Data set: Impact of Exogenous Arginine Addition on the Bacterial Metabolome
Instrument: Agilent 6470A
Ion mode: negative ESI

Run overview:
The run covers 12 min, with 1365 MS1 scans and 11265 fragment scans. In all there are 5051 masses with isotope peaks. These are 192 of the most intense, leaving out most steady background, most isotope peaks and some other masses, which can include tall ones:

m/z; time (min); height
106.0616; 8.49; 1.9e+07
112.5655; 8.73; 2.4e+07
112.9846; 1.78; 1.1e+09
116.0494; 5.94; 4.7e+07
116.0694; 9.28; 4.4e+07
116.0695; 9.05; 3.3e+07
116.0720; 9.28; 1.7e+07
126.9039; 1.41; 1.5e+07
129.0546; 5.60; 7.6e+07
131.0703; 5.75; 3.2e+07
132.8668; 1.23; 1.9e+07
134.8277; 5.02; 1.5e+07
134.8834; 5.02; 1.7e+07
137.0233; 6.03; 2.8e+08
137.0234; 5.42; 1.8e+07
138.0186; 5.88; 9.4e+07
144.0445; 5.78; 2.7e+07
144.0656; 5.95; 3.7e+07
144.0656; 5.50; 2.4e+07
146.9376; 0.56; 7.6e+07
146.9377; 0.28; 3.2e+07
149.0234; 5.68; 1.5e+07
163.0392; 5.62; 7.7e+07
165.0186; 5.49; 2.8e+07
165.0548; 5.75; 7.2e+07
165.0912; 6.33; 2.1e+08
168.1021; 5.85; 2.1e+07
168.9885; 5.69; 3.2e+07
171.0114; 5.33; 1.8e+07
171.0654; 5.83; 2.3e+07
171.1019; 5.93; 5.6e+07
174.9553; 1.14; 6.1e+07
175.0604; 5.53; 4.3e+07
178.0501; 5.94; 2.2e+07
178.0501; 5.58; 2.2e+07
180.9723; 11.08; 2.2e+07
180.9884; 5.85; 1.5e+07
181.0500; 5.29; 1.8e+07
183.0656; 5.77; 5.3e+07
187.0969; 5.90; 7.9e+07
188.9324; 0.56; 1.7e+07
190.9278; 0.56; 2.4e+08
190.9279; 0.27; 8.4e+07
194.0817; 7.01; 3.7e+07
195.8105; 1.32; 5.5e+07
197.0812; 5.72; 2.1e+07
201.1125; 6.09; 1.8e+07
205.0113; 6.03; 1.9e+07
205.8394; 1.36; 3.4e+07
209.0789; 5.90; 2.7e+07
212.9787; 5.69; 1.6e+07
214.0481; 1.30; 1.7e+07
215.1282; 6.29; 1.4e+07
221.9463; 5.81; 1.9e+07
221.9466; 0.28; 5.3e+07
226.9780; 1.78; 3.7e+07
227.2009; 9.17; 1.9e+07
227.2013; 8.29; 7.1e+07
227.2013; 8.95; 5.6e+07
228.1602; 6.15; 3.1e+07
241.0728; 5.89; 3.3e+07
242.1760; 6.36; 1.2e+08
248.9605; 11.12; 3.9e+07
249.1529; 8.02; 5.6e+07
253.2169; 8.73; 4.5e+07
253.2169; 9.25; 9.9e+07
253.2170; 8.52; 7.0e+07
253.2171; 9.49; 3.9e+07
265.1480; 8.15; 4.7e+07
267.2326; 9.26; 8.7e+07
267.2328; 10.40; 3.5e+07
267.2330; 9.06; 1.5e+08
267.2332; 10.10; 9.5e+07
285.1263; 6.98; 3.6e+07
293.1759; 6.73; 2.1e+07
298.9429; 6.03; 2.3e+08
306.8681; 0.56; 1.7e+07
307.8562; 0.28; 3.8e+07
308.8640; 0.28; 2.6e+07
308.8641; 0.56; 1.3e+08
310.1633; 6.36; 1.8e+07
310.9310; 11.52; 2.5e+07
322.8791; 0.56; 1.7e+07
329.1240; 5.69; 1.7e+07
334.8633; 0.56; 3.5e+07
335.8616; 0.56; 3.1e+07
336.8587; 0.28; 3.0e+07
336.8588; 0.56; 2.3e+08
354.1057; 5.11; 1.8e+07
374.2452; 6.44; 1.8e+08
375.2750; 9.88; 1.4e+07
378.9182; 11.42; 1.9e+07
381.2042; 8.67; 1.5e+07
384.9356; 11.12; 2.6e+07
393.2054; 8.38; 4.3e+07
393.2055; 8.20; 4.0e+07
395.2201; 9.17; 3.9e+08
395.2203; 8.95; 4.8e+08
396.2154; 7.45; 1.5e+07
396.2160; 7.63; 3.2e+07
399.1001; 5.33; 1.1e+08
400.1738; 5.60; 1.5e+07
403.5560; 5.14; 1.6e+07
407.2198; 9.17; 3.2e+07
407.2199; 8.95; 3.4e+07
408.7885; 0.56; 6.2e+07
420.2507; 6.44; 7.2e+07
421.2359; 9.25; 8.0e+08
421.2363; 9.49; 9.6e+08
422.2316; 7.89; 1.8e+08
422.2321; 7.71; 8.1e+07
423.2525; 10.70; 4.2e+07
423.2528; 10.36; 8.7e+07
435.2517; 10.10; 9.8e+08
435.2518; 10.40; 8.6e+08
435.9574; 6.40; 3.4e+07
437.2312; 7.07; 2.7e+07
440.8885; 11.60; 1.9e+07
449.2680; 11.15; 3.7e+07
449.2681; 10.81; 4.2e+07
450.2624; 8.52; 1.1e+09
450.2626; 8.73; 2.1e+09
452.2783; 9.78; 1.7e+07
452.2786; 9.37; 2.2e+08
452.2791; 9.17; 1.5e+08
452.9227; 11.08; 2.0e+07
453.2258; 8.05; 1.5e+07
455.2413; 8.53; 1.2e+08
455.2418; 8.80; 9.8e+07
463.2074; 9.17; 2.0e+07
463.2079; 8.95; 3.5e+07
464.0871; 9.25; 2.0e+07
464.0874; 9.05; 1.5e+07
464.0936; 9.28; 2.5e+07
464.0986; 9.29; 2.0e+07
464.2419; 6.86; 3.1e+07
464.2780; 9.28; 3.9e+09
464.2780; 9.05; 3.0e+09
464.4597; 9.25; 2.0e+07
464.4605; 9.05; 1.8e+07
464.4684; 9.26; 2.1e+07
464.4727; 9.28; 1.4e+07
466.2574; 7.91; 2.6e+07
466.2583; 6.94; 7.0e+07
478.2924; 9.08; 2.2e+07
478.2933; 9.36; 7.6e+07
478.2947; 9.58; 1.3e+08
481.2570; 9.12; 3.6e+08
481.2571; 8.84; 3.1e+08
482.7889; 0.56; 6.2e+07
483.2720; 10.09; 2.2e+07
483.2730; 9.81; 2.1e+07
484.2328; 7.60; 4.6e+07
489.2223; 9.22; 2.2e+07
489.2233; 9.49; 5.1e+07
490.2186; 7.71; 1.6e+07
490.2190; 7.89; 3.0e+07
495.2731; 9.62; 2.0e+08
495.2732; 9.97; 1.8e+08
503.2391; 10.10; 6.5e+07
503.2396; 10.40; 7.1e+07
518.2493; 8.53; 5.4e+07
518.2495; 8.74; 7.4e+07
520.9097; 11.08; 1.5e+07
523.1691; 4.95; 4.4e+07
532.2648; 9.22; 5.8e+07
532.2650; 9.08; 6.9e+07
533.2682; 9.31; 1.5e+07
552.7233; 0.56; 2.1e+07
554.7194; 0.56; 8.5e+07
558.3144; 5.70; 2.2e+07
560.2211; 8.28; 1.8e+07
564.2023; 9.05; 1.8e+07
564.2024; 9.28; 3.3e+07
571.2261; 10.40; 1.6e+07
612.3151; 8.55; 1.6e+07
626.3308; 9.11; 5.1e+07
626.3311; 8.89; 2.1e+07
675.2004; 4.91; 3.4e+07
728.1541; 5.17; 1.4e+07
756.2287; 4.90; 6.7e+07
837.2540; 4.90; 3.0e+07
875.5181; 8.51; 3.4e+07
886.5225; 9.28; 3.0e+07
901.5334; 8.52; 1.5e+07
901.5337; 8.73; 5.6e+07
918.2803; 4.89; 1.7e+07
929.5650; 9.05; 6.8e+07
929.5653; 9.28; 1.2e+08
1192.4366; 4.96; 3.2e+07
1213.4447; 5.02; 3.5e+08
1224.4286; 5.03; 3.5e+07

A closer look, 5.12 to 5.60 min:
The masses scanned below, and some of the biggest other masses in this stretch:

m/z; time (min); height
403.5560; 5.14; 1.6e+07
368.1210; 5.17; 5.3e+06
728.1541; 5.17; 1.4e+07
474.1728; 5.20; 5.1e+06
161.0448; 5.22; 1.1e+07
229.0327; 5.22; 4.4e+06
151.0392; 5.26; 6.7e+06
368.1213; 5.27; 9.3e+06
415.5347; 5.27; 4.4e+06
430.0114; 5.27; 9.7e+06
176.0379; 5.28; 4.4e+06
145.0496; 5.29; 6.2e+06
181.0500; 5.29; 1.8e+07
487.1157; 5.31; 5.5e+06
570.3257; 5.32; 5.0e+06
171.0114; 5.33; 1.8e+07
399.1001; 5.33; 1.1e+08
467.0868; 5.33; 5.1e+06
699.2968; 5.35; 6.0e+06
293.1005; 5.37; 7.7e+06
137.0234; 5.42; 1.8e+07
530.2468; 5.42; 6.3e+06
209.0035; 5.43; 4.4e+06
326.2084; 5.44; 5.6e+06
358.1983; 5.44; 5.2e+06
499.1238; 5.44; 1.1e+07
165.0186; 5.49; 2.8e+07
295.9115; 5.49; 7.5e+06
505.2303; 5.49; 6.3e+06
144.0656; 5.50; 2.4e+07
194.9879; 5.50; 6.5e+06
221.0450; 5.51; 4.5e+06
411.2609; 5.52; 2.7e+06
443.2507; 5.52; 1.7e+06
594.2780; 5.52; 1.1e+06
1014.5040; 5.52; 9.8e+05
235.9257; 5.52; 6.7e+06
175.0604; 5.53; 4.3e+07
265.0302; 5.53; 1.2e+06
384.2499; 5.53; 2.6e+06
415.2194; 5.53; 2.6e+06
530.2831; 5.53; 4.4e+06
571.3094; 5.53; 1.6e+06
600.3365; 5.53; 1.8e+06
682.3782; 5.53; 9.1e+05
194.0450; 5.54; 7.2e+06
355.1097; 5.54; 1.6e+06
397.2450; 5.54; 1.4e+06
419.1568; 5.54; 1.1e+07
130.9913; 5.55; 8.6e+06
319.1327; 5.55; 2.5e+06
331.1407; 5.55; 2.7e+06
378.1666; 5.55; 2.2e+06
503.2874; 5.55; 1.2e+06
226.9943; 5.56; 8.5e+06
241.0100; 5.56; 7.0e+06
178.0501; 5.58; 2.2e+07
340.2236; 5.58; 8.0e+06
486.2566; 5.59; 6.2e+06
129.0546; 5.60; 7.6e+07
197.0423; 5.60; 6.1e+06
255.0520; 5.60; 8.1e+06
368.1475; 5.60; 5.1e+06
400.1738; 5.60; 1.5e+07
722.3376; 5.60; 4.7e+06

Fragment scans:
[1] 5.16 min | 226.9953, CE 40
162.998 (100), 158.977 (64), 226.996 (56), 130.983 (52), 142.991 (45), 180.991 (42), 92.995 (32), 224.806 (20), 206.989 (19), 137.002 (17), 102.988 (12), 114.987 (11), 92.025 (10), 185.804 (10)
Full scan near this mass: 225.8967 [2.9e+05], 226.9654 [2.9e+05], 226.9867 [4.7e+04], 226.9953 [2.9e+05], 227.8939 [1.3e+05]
Ion formula C5H2F7O2-; adduct and structure open.
Assigned peaks:
  226.996 C5H2F7O2- precursor
  206.989 C5HF6O2-
  162.998 C4HF6-
  142.991 C4F5-
  92.995 C3F3-

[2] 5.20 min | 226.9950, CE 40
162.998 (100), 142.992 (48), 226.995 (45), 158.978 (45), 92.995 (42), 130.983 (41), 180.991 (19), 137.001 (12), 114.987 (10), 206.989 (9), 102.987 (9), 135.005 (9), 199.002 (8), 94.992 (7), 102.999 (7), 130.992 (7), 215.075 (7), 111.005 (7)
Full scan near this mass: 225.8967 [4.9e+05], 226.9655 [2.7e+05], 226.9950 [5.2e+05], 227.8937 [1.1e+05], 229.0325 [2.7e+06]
Ion formula C5H2F7O2-; adduct and structure open.
Assigned peaks:
  226.995 C5H2F7O2- precursor
  206.989 C5HF6O2-
  162.998 C4HF6-
  142.992 C4F5-
  137.001 C5HF4-
  130.992 C3F5-
  111.005 C3H2F3O-
  102.999 C4HF2O-
  92.995 C3F3-

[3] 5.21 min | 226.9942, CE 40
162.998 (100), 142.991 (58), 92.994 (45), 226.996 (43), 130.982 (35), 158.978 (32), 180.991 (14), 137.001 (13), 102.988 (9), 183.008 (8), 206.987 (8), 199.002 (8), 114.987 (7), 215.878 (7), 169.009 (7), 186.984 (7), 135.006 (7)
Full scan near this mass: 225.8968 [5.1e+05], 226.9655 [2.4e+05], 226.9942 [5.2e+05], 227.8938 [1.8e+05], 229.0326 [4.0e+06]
Ion formula C5H2F7O2-; adduct and structure open.
Assigned peaks:
  226.996 C5H2F7O2- precursor
  206.987 C5HF6O2-
  162.998 C4HF6-
  142.991 C4F5-
  137.001 C5HF4-
  92.994 C3F3-

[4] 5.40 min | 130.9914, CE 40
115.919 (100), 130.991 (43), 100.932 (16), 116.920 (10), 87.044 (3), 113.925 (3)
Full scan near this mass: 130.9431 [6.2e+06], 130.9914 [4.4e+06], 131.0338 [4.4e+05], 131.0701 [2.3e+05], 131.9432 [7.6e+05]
Likely inorganic or metal-containing ion. The spectrum may be mixed.

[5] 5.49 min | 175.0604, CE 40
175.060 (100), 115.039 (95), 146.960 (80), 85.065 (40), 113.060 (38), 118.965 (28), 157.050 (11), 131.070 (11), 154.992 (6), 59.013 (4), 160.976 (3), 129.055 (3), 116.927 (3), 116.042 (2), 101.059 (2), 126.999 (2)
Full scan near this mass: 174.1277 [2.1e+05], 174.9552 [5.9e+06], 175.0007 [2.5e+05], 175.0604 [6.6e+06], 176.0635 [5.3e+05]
Ion formula C7H11O5-; adduct and structure open.
Assigned peaks:
  175.060 C7H11O5- precursor
  157.050 C7H9O4-
  131.070 C6H11O3-
  115.039 C5H7O3-
  113.060 C6H9O2-
  85.065 C5H9O-
  59.013 C2H3O2-

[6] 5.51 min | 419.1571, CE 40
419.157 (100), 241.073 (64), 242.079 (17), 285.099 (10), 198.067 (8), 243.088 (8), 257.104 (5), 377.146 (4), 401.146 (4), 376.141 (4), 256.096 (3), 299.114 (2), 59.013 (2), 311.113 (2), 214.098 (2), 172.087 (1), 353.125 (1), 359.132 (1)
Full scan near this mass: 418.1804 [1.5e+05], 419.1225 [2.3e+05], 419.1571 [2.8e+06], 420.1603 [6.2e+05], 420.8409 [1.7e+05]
Likely formula C19H24N4O7 ([M-H]-, ion C19H23N4O7-). Likely class: Pteridines and derivatives.
Structure candidates for C19H24N4O7 [M-H]-, most likely first:
  CC(=O)N1c2cc(C)c(C)cc2N(CC(O)C(O)C(O)CO)c2[nH]c(=O)[nH]c(=O)c21 (in silico) 11%
  Cc1cc2nc3c(=O)n(C(C)O)c(=O)nc-3n(CC(O)C(O)C(O)CO)c2cc1C 3%
  not listed 86%
Assigned peaks:
  419.157 C19H23N4O7- precursor
  401.146 C19H21N4O6-
  377.146 C17H21N4O6-
  257.104 C13H13N4O2-
  256.096 C15H14NO3-
  198.067 C11H8N3O-

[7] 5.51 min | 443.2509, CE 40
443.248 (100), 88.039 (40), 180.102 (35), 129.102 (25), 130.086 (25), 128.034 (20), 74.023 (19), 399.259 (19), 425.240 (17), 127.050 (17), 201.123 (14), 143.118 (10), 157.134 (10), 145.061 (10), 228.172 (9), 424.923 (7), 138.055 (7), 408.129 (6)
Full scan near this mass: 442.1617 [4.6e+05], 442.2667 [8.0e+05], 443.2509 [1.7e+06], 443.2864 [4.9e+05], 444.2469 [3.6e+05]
Ion formula C20H35N4O7-; adduct and structure open. Likely class: Polypeptides. Another ion of the same compound would help confirm this.
Assigned peaks:
  443.248 C20H35N4O7- precursor
  425.240 C20H33N4O6-
  399.259 C19H35N4O5-
  228.172 C11H22N3O2-
  201.123 C9H17N2O3-
  180.102 C10H14NO2-
  157.134 C8H17N2O-
  145.061 C5H9N2O3-
  143.118 C7H15N2O-
  138.055 C7H8NO2-
  130.086 C6H12NO2-
  129.102 C6H13N2O-
  128.034 C5H6NO3-
  127.050 C5H7N2O2-
  88.039 C3H6NO2-

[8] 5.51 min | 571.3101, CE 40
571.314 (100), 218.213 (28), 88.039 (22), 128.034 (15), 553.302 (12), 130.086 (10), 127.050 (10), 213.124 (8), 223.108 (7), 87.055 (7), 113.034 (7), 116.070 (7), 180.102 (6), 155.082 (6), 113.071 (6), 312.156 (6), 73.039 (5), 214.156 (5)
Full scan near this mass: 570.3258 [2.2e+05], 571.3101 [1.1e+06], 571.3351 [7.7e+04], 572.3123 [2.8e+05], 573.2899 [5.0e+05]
Not annotated.

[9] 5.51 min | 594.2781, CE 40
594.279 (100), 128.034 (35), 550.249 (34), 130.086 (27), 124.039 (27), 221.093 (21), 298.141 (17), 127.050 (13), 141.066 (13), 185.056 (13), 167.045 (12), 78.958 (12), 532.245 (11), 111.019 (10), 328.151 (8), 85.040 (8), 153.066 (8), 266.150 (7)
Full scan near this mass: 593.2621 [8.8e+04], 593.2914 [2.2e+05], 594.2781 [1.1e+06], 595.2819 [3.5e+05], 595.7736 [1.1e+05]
Not annotated.

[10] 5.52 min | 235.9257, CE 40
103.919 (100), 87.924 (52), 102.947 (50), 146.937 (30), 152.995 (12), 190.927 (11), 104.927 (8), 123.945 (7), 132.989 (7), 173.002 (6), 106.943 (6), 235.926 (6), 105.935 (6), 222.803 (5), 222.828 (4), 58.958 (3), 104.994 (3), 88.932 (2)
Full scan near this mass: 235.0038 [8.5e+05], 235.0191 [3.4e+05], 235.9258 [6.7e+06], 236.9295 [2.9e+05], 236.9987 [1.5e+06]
Likely inorganic or metal-containing ion.

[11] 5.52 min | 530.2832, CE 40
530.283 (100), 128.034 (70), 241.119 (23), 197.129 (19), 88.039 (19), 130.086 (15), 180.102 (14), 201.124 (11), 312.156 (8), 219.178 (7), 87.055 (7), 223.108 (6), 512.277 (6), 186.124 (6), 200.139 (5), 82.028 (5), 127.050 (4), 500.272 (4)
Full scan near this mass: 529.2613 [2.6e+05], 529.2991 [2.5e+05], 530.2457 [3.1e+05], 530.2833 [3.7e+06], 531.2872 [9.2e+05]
Ion formula C23H40N5O9-; adduct and structure open.
Assigned peaks:
  530.283 C23H40N5O9- precursor
  500.272 C22H38N5O8-
  312.156 C14H22N3O5-
  241.119 C11H17N2O4-
  223.108 C11H15N2O3-
  201.124 C9H17N2O3-
  200.139 C9H18N3O2-
  197.129 C10H17N2O2-
  186.124 C8H16N3O2-
  180.102 C10H14NO2-
  130.086 C6H12NO2-
  128.034 C5H6NO3-
  127.050 C5H7N2O2-
  88.039 C3H6NO2-
  87.055 C3H7N2O-

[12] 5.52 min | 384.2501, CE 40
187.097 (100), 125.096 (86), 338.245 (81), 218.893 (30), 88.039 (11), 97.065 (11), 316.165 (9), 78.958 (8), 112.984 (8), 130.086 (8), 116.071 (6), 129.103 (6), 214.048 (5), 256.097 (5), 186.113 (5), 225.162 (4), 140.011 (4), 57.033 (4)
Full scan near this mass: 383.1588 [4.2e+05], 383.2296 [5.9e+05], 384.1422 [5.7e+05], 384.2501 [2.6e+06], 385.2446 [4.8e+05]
Mass differences fit CH2O2 to 338.245. Formula candidates: C19H34N3O5-, score 0.79; C17H39NO6P-, score 0.18. Under C19H34N3O5-: fragments: 338.245 C18H32N3O3-, 225.162 C17H21-, 187.097 C9H15O4-, 186.113 C9H16NO3-, 130.086 C6H12NO2-, 129.103 C6H13N2O-, 125.096 C8H13O-, 116.071 C5H10NO2-, 97.065 C6H9O-, 88.039 C3H6NO2-, 57.033 C3H5O-.

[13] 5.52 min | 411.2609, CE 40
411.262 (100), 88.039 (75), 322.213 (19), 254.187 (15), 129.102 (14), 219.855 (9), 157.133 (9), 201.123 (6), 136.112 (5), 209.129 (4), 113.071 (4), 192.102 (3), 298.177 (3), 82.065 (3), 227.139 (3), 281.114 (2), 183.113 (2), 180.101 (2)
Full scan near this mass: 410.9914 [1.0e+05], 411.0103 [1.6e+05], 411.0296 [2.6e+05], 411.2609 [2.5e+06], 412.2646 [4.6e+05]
Ion formula C20H35N4O5-; adduct and structure open. Likely class: Polypeptides.
Assigned peaks:
  411.262 C20H35N4O5- precursor
  322.213 C17H28N3O3-
  254.187 C13H24N3O2-
  209.129 C11H17N2O2-
  201.123 C9H17N2O3-
  157.133 C8H17N2O-
  136.112 C9H14N-
  129.102 C6H13N2O-
  113.071 C5H9N2O-
  88.039 C3H6NO2-

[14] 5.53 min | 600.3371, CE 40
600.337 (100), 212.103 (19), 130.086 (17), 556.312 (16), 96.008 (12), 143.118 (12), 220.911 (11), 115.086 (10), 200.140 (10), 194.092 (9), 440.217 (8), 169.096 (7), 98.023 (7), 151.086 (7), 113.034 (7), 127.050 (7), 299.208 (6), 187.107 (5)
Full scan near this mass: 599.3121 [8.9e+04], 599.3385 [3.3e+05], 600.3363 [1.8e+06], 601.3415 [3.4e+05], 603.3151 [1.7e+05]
No annotation.

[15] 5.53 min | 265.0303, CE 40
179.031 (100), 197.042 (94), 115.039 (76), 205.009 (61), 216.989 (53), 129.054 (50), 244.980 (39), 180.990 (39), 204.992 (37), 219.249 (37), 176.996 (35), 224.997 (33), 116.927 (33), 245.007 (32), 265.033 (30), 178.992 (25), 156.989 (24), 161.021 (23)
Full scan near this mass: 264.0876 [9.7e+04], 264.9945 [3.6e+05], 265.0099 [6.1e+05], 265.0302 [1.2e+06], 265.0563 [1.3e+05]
Mass differences fit C2H4O2 to 205.009. The spectrum may be mixed.

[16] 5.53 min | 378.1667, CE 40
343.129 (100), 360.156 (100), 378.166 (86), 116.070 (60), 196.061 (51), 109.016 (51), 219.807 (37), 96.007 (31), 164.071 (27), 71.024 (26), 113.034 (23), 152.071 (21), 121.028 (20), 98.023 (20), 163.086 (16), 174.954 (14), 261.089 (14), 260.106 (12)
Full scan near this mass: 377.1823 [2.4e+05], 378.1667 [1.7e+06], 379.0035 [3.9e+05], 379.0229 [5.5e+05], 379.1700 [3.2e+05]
Tentatively Asp-Val-Phe, CC(C)C(NC(=O)C(N)CC(=O)O)C(=O)NC(Cc1ccccc1)C(=O)O or a related isomer (C18H25N3O6, [M-H]-).
Assigned peaks:
  378.166 C18H24N3O6- precursor
  360.156 C18H22N3O5-
  343.129 C18H19N2O5-
  261.089 C13H13N2O4-
  196.061 C9H10NO4-
  164.071 C9H10NO2-
  163.086 C9H11N2O-
  152.071 C8H10NO2-
  121.028 C7H5O2-
  116.070 C5H10NO2-
  113.034 C4H5N2O2-
  98.023 C4H4NO2-
  96.007 C4H2NO2-
  71.024 C2H3N2O-

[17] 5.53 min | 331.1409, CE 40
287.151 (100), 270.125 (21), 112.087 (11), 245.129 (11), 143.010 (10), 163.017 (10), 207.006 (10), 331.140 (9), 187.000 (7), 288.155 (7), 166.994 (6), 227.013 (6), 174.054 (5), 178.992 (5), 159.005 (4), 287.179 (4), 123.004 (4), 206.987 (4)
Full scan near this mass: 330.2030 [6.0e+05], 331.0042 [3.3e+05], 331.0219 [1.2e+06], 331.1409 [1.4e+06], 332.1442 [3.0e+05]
Likely formula C16H20N4O4 ([M-H]-, ion C16H19N4O4-).
Assigned peaks:
  331.140 C16H19N4O4- precursor
  287.151 C15H19N4O2-
  270.125 C15H16N3O2-
  245.129 C14H17N2O2-
  143.010 C4H3N2O4-
  112.087 C5H10N3-

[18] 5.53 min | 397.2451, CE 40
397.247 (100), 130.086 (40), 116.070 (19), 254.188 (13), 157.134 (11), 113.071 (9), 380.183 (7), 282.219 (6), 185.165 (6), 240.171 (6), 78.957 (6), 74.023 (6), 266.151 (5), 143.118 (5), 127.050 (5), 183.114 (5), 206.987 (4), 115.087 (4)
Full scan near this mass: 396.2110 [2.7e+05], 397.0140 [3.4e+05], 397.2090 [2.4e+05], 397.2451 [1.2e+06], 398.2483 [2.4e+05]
Likely formula C19H34N4O5 ([M-H]-, ion C19H33N4O5-). Likely class: Polypeptides.
Assigned peaks:
  397.247 C19H33N4O5- precursor
  240.171 C12H22N3O2-
  185.165 C10H21N2O-
  183.114 C9H15N2O2-
  157.134 C8H17N2O-
  143.118 C7H15N2O-
  130.086 C6H12NO2-
  127.050 C5H7N2O2-
  116.070 C5H10NO2-
  115.087 C5H11N2O-
  113.071 C5H9N2O-

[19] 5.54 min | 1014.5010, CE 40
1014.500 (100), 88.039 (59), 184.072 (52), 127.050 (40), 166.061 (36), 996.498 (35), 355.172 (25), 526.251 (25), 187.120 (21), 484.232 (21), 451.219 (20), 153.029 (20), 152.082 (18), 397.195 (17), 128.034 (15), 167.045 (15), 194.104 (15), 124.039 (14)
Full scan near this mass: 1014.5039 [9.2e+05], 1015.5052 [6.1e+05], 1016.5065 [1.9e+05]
Not annotated.

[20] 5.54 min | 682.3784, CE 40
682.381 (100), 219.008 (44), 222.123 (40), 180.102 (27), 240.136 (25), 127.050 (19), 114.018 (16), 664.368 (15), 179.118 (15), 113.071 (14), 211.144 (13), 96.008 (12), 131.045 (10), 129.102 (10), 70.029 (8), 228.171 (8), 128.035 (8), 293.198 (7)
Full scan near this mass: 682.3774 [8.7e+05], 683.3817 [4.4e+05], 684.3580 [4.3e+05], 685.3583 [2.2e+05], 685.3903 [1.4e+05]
Mass differences fit H2O to 664.368.

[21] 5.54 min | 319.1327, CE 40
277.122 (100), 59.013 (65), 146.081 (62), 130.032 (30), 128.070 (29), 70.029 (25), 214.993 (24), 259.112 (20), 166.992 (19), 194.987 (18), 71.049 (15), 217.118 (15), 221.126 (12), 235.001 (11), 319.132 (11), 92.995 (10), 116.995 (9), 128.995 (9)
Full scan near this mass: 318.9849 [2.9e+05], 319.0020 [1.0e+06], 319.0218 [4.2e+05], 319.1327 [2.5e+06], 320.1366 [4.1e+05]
Ion formula C13H23N2O5S-; adduct and structure open. Likely class: Carboxylic acids and derivatives.
Assigned peaks:
  319.132 C13H23N2O5S- precursor
  277.122 C11H21N2O4S-
  259.112 C11H19N2O3S-
  217.118 C9H17N2O4-
  146.081 C6H12NO3-
  130.032 C5H8NOS-
  128.070 C6H10NO2-
  116.995 C2HN2O4-
  71.049 C4H7O-
  70.029 C3H4NO-
  59.013 C2H3O2-

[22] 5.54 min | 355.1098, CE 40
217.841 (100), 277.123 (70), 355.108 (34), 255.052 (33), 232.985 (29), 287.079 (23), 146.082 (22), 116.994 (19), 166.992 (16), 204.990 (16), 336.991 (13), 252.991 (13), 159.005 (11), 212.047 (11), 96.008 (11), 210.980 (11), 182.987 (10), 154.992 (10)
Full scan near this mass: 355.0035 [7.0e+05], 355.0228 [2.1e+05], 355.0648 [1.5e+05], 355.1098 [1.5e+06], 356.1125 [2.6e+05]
Likely formula C13H24N2O5S ([M+Cl]-, ion C13H24ClN2O5S-). Likely class: Carboxylic acids and derivatives. Another ion of the same compound would help confirm this.
Assigned peaks:
  355.108 C13H24ClN2O5S- precursor
  287.079 C12H16ClN2O4-
  277.123 C11H21N2O4S-
  255.052 C11H12ClN2O3-
  252.991 C8H10ClO5S-
  212.047 C10H11ClNO2-
  204.990 C7H6ClO5-
  146.082 C6H12NO3-
  116.994 C2HN2O4-
  96.008 C4H2NO2-

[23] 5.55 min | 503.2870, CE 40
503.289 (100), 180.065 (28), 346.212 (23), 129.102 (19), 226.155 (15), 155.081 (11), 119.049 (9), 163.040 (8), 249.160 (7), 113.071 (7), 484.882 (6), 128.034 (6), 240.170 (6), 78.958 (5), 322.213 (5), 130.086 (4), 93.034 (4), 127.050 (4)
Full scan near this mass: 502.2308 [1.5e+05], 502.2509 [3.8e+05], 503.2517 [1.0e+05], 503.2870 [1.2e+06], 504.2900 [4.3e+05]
Best ion formula, uncertain: C26H39N4O6-.
Assigned peaks:
  503.289 C26H39N4O6- precursor
  346.212 C19H28N3O3-
  322.213 C17H28N3O3-
  249.160 C14H21N2O2-
  240.170 C12H22N3O2-
  226.155 C11H20N3O2-
  180.065 C9H10NO3-
  163.040 C9H7O3-
  155.081 C7H11N2O2-
  130.086 C6H12NO2-
  129.102 C6H13N2O-
  128.034 C5H6NO3-
  127.050 C5H7N2O2-
  119.049 C8H7O-
  113.071 C5H9N2O-
  93.034 C6H5O-

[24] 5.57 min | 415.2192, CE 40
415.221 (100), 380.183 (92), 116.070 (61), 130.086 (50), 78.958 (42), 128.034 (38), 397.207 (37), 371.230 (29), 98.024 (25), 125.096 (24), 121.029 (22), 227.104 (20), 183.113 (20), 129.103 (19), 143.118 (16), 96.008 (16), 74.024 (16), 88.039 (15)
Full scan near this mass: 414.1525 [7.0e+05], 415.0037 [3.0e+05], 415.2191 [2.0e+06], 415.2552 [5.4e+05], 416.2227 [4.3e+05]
Likely formula C18H32N4O7 ([M-H]-, ion C18H31N4O7-). Likely class: Polypeptides. This scan alone may not settle the call.
Assigned peaks:
  415.221 C18H31N4O7- precursor
  397.207 C18H29N4O6-
  380.183 C18H26N3O6-
  371.230 C17H31N4O5-
  227.104 C10H15N2O4-
  183.113 C9H15N2O2-
  143.118 C7H15N2O-
  130.086 C6H12NO2-
  129.103 C6H13N2O-
  128.034 C5H6NO3-
  125.096 C8H13O-
  121.029 C7H5O2-
  116.070 C5H10NO2-
  98.024 C4H4NO2-
  96.008 C4H2NO2-
  88.039 C3H6NO2-
  74.024 C2H4NO2-

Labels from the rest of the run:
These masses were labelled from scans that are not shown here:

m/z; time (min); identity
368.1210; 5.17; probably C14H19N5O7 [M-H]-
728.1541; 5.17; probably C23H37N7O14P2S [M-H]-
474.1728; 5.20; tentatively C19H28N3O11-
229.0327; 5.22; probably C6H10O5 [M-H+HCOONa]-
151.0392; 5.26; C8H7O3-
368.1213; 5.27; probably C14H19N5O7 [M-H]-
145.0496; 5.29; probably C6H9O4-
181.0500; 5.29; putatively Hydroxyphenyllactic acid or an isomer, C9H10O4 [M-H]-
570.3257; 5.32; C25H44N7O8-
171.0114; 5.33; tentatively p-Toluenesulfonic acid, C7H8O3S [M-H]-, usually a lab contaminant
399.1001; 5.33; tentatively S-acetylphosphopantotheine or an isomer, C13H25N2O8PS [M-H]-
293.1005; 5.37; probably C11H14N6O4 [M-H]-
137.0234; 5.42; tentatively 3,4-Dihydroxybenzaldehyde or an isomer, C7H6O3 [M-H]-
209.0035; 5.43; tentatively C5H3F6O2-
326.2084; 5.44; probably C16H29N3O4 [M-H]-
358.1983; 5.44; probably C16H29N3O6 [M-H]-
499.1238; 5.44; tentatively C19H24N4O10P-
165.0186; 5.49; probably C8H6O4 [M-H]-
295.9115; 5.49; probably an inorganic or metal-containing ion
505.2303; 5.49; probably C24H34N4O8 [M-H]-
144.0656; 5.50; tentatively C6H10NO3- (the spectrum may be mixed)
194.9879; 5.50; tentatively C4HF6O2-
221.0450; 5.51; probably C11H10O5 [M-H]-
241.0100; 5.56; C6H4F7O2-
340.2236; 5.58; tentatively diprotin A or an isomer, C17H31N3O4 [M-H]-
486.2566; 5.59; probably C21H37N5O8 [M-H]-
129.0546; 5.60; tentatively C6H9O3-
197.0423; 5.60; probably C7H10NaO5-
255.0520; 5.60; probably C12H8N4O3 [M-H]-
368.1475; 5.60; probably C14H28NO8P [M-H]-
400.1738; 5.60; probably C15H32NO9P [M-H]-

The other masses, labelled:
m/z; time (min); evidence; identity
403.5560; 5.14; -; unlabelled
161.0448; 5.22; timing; probably [M-H]- of the molecule that gives 229.0327 (C6H10O5)
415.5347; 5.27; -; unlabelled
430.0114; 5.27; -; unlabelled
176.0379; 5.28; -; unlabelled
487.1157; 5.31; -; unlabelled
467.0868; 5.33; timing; probably [M-H+HCOONa]- of the molecule that gives 399.1001 (tentatively S-acetylphosphopantotheine or an isomer)
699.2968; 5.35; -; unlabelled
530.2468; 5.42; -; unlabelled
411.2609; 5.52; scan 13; C20H35N4O5-
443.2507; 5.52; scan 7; probably C20H35N4O7-
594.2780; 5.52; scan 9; unlabelled
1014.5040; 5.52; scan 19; unlabelled
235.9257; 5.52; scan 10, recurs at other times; probably an inorganic or metal-containing ion (perhaps background, or a peak's tail)
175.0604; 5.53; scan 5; C7H11O5-
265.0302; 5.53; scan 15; unlabelled
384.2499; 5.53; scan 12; unlabelled
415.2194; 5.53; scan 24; probably C18H32N4O7 [M-H]-
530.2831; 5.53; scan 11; C23H40N5O9-
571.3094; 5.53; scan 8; unlabelled
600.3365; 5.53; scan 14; unlabelled
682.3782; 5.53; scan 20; unlabelled
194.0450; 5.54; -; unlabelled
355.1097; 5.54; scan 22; probably C13H24N2O5S [M+Cl]-
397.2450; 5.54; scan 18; probably C19H34N4O5 [M-H]-
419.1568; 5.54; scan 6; probably C19H24N4O7 [M-H]-
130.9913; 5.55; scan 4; probably an inorganic or metal-containing ion
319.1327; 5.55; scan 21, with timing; probably [M-H]- of the molecule that gives 355.1097 (C13H24N2O5S)
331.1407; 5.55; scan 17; probably C16H20N4O4 [M-H]-
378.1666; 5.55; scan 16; tentatively Asp-Val-Phe or an isomer, C18H25N3O6 [M-H]-
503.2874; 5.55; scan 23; tentatively C26H39N4O6-
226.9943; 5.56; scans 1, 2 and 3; C5H2F7O2-
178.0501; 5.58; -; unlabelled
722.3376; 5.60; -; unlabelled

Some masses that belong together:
- At 5.22 min, 2 masses probably come from one molecule, C6H10O5: 229.0327 [M-H+HCOONa]- and 161.0448 [M-H]-.
- At 5.33 min, 2 masses probably come from one molecule, tentatively S-acetylphosphopantotheine or an isomer (C13H25N2O8PS): 399.1001 [M-H]- and 467.0868 [M-H+HCOONa]-.
- At 5.54 min, 2 masses probably come from one molecule, C13H24N2O5S: 355.1097 [M+Cl]- and 319.1327 [M-H]-.